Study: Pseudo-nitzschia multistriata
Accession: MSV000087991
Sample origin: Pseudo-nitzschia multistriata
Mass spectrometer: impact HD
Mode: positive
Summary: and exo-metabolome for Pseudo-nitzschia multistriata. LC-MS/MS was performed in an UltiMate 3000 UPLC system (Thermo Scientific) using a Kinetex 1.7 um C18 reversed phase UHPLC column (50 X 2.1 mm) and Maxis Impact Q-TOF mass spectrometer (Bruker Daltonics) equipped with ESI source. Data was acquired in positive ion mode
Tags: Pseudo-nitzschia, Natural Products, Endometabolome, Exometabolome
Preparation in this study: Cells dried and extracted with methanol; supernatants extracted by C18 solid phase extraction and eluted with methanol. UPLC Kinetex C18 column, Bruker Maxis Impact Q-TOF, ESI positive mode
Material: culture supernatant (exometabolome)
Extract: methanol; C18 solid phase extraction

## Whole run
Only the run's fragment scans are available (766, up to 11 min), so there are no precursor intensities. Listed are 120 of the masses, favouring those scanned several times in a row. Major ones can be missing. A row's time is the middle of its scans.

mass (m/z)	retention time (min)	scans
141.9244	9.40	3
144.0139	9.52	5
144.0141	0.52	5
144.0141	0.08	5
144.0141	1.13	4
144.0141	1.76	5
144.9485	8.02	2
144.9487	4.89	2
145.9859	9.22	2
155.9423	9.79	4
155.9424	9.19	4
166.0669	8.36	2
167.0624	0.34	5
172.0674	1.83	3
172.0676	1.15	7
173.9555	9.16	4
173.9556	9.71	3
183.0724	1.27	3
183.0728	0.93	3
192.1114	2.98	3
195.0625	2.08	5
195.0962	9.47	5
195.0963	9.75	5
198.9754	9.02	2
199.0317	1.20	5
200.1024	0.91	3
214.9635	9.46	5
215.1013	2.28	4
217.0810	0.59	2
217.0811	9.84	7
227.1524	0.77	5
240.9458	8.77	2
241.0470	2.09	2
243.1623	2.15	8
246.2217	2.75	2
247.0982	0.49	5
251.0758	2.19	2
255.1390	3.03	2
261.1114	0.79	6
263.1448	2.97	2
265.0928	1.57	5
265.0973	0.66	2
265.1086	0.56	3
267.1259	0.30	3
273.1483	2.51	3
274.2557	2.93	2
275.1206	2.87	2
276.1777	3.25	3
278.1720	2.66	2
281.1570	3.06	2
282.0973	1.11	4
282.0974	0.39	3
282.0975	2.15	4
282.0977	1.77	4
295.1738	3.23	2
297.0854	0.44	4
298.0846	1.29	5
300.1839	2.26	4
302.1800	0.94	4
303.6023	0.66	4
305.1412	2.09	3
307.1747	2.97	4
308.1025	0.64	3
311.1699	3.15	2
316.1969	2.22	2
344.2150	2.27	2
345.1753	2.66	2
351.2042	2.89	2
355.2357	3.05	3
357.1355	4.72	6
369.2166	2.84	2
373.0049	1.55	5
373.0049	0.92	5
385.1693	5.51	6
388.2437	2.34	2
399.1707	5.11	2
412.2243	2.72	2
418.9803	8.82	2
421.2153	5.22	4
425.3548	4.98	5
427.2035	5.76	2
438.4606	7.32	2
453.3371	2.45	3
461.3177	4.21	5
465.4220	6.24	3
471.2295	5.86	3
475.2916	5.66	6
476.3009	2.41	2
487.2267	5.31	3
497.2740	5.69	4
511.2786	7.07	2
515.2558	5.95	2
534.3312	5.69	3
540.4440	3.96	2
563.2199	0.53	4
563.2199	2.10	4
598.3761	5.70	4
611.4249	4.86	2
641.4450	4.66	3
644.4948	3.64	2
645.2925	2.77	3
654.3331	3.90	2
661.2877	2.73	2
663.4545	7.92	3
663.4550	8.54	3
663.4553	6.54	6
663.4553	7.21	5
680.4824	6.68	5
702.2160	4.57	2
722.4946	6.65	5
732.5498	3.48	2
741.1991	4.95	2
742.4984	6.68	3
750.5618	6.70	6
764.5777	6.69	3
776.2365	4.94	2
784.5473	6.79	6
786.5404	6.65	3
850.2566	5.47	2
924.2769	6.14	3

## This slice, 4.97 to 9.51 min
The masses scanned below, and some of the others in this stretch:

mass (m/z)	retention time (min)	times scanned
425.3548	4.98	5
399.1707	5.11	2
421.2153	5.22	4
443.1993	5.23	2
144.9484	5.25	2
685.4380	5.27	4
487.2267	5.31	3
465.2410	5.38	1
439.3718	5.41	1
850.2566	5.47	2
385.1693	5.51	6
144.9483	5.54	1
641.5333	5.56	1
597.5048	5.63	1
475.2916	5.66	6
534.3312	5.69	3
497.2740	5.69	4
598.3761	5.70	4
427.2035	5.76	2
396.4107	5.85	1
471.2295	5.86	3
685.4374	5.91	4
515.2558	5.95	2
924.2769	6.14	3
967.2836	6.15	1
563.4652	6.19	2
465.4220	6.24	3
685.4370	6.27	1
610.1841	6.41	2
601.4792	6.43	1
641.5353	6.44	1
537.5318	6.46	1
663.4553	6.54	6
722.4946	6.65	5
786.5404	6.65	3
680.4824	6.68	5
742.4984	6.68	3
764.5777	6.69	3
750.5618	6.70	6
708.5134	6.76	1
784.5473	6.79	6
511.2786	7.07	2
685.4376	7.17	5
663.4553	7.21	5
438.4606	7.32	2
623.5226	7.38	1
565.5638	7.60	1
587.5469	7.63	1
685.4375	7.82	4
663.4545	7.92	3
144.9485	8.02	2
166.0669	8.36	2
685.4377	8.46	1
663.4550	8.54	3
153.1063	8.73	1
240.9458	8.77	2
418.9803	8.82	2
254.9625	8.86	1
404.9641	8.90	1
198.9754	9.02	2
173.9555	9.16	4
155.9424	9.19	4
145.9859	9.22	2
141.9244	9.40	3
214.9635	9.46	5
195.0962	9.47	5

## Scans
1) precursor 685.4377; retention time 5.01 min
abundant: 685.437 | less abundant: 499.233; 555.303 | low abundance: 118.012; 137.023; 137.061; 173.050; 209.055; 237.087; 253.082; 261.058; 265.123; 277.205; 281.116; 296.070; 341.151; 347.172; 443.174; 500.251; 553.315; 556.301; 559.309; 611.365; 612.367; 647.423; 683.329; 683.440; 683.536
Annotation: Composition C42H63NaO4P+; not identified further. Another ion of the same compound would help confirm this.

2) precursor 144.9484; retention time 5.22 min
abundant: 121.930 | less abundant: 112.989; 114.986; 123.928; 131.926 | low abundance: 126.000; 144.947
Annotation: Reads as inorganic or metal-containing ion.

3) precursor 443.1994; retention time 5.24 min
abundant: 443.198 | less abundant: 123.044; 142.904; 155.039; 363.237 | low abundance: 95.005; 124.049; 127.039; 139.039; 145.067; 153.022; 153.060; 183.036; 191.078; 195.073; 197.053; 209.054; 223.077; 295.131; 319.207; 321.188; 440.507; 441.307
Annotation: Fragments with one fitting formula: 139.039 C7H7O3+, 127.039 C6H7O3+, 123.044 C7H7O2+. No confident formula. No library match.

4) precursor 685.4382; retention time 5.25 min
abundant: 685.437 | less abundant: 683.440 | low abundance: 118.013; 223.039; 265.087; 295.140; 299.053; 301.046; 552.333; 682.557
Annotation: Composition C42H63NaO4P+; not identified further. Another ion of the same compound would help confirm this.

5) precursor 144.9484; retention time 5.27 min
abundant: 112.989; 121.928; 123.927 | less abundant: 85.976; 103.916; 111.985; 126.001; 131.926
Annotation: Reads as inorganic or metal-containing ion.

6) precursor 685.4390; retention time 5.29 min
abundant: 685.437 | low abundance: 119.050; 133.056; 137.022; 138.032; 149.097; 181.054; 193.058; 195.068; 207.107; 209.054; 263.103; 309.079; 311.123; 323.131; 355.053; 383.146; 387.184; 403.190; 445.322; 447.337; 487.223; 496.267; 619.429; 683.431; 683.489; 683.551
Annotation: Best ion formula, uncertain: C42H63NaO4P+. Another ion of the same compound would help confirm this.

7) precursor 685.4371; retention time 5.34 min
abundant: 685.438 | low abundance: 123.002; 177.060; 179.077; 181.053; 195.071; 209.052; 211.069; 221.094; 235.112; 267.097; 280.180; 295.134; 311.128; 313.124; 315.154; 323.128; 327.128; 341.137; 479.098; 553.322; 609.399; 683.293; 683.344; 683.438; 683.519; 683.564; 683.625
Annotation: Composition C42H63NaO4P+; not identified further. Another ion of the same compound would help confirm this.

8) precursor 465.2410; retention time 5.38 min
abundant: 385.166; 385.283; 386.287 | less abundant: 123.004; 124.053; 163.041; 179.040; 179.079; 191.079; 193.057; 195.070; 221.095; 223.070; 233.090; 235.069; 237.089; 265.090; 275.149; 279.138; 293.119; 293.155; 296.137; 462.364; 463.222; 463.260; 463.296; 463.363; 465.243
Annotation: Neutral losses: SO3 to 385.283. No confident formula. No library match.

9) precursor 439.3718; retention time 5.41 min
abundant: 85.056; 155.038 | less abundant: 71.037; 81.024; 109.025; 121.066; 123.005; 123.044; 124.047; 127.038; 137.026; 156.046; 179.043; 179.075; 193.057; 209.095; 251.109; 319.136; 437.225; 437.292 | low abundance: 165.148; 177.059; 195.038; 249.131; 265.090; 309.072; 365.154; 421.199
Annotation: Fragments with one fitting formula: 127.038 C6H7O3+, 123.044 C7H7O2+. No confident formula. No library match.

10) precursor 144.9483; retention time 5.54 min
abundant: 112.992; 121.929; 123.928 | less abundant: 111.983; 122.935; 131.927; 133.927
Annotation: Reads as inorganic or metal-containing ion.

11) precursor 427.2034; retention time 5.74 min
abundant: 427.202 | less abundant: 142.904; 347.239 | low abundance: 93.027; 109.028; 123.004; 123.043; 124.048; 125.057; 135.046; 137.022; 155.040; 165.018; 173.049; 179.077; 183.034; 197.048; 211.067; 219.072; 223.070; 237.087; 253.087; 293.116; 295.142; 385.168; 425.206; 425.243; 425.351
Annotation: Fragments with one fitting formula: 109.028 C6H5O2+. No confident formula. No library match.

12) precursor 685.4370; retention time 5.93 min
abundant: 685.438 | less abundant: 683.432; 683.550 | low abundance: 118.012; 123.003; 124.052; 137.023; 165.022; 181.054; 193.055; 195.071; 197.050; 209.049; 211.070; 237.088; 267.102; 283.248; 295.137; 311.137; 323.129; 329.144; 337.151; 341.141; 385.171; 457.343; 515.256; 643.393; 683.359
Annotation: Composition C42H63NaO4P+; not identified further. Another ion of the same compound would help confirm this.

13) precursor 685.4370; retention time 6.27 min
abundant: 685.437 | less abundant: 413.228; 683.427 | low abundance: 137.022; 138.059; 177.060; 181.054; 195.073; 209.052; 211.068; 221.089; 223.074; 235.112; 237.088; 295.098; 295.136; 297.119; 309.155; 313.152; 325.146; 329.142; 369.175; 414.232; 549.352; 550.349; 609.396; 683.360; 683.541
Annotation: Best ion formula, uncertain: C42H63NaO4P+. Another ion of the same compound would help confirm this.

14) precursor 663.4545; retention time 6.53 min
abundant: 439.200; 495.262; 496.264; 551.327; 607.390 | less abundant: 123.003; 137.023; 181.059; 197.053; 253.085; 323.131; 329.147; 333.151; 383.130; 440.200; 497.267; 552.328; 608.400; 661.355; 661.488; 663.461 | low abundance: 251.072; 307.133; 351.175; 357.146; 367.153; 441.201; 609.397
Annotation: Composition C42H64O4P+; not identified further. This scan alone may not settle the call.

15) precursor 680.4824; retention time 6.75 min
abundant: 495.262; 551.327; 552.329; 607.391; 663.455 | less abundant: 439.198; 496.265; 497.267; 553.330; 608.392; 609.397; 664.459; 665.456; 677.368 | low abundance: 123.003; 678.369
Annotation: Likely Tris(2,4-di-tert-butylphenyl)phosphate, CC(C)(C)c1ccc(OP(=O)(Oc2ccc(C(C)(C)C)cc2C(C)(C)C)Oc2ccc(C(C)(C)C)cc2C(C)(C)C)c(C(C)(C)C)c1 (C42H63O4P, [M+NH4]+). Likely class: Organic phosphoric acids and derivatives.
Candidates for C42H63O4P [M+NH4]+, with the chance of each: Tris(2,4-di-tert-butylphenyl)phosphate, CC(C)(C)c1ccc(OP(=O)(Oc2ccc(C(C)(C)C)cc2C(C)(C)C)Oc2ccc(C(C)(C)C)cc2C(C)(C)C)c(C(C)(C)C)c1 (79%); something else (21%)
Fragment ions: 664.459: C42H65O4P+•; 663.455: C42H64O4P+ loss of NH3; 607.391: C38H56O4P+ loss of C4H11N; 551.327: C34H48O4P+

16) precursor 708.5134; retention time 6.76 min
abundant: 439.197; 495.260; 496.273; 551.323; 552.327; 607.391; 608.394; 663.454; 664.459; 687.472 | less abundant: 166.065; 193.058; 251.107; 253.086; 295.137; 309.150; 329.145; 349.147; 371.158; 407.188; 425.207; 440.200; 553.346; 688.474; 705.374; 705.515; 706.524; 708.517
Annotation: Neutral losses: C2H7N to 663.454. No confident formula. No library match.

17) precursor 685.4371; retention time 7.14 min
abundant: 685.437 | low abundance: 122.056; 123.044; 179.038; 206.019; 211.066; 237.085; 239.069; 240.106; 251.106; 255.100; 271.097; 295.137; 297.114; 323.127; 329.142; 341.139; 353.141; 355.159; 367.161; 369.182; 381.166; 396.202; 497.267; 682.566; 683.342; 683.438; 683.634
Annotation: Composition C42H63NaO4P+; not identified further. Another ion of the same compound would help confirm this.

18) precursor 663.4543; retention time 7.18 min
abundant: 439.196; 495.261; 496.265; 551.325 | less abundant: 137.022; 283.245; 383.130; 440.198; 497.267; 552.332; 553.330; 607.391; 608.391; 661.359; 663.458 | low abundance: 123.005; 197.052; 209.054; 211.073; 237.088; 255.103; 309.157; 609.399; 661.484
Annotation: Composition C42H64O4P+; not identified further. This scan alone may not settle the call.

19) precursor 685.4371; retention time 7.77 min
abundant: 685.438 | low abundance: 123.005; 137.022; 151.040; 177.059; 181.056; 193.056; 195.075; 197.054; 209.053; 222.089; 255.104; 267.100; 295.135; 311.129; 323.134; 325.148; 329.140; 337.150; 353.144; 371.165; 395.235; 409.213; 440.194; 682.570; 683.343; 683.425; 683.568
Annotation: Composition C42H63NaO4P+; not identified further. Another ion of the same compound would help confirm this.

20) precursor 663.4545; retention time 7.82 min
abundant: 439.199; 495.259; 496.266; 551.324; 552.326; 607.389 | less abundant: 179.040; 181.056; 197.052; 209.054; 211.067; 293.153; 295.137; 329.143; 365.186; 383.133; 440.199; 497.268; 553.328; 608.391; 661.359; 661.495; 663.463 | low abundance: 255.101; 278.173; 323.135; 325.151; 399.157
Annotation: Composition C42H64O4P+; not identified further. This scan alone may not settle the call. Much of the strong signal is not assigned to this ion.

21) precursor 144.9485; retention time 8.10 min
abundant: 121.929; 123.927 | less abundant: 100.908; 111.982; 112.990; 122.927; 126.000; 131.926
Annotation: Reads as inorganic or metal-containing ion.

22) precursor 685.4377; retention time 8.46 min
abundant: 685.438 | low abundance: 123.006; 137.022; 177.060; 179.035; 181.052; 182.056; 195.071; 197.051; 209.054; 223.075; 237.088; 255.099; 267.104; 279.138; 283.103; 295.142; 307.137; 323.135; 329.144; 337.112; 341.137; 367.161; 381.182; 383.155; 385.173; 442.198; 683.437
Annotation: Composition C42H63NaO4P+; not identified further. Another ion of the same compound would help confirm this.

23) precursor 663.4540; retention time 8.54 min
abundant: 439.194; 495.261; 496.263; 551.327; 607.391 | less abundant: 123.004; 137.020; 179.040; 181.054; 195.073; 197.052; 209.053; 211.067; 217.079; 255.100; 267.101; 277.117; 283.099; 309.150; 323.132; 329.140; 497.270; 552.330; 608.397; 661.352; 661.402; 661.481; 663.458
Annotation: Composition C42H64O4P+; not identified further.

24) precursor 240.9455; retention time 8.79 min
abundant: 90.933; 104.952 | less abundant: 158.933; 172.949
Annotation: Reads as inorganic or metal-containing ion.

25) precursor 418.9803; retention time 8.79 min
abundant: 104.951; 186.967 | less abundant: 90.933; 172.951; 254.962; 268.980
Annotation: Reads as inorganic or metal-containing ion.

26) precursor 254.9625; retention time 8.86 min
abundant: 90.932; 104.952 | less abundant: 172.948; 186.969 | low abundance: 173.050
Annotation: Reads as inorganic or metal-containing ion.

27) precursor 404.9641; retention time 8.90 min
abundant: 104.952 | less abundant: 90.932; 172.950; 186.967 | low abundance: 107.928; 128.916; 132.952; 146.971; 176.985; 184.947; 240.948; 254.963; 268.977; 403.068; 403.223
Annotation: Reads as inorganic or metal-containing ion.

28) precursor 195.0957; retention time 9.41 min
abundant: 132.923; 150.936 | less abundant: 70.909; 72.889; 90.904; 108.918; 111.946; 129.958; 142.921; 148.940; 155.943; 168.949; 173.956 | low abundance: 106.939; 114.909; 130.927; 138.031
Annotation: Reads as inorganic or metal-containing ion.

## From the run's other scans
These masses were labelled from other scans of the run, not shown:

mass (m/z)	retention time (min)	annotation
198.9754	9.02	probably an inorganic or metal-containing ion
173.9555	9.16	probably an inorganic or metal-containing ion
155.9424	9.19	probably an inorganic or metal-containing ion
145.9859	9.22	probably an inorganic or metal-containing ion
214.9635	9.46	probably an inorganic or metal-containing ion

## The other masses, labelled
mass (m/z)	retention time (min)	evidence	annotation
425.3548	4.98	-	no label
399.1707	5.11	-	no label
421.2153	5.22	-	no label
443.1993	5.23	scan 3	no label
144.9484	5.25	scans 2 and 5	probably an inorganic or metal-containing ion
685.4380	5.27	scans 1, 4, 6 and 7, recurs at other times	probably C42H63NaO4P+ (perhaps background, or a peak's tail)
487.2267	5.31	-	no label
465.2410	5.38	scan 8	no label
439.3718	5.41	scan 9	no label
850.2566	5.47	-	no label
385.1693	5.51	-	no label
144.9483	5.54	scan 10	probably an inorganic or metal-containing ion
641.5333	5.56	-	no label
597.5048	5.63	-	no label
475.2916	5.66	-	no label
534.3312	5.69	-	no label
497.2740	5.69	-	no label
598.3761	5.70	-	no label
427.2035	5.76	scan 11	no label
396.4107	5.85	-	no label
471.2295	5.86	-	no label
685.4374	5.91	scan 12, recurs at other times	probably C42H63NaO4P+ (perhaps background, or a peak's tail)
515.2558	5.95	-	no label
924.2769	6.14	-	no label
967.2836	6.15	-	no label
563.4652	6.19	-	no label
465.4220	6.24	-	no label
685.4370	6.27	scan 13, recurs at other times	tentatively C42H63NaO4P+ (perhaps background, or a peak's tail)
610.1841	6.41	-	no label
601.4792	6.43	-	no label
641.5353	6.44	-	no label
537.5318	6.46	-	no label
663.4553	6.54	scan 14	probably C42H64O4P+
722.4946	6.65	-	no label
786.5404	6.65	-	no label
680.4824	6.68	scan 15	likely Tris(2,4-di-tert-butylphenyl)phosphate, C42H63O4P [M+NH4]+, usually a lab contaminant
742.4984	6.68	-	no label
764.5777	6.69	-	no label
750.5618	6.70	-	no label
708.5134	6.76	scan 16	no label
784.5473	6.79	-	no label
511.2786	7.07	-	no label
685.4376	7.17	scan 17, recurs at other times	probably C42H63NaO4P+ (perhaps background, or a peak's tail)
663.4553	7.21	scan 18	probably C42H64O4P+
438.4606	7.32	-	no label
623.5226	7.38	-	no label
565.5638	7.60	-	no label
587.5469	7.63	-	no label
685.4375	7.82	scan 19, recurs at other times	probably C42H63NaO4P+ (perhaps background, or a peak's tail)
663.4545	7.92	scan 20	probably C42H64O4P+ (the spectrum may be mixed)
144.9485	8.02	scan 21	probably an inorganic or metal-containing ion
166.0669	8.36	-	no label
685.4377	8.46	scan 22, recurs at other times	probably C42H63NaO4P+ (perhaps background, or a peak's tail)
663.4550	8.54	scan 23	probably C42H64O4P+
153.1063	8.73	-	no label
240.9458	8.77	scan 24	probably an inorganic or metal-containing ion
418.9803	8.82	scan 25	probably an inorganic or metal-containing ion
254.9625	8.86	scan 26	probably an inorganic or metal-containing ion
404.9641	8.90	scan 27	probably an inorganic or metal-containing ion
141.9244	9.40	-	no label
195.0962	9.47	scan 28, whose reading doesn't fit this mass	no label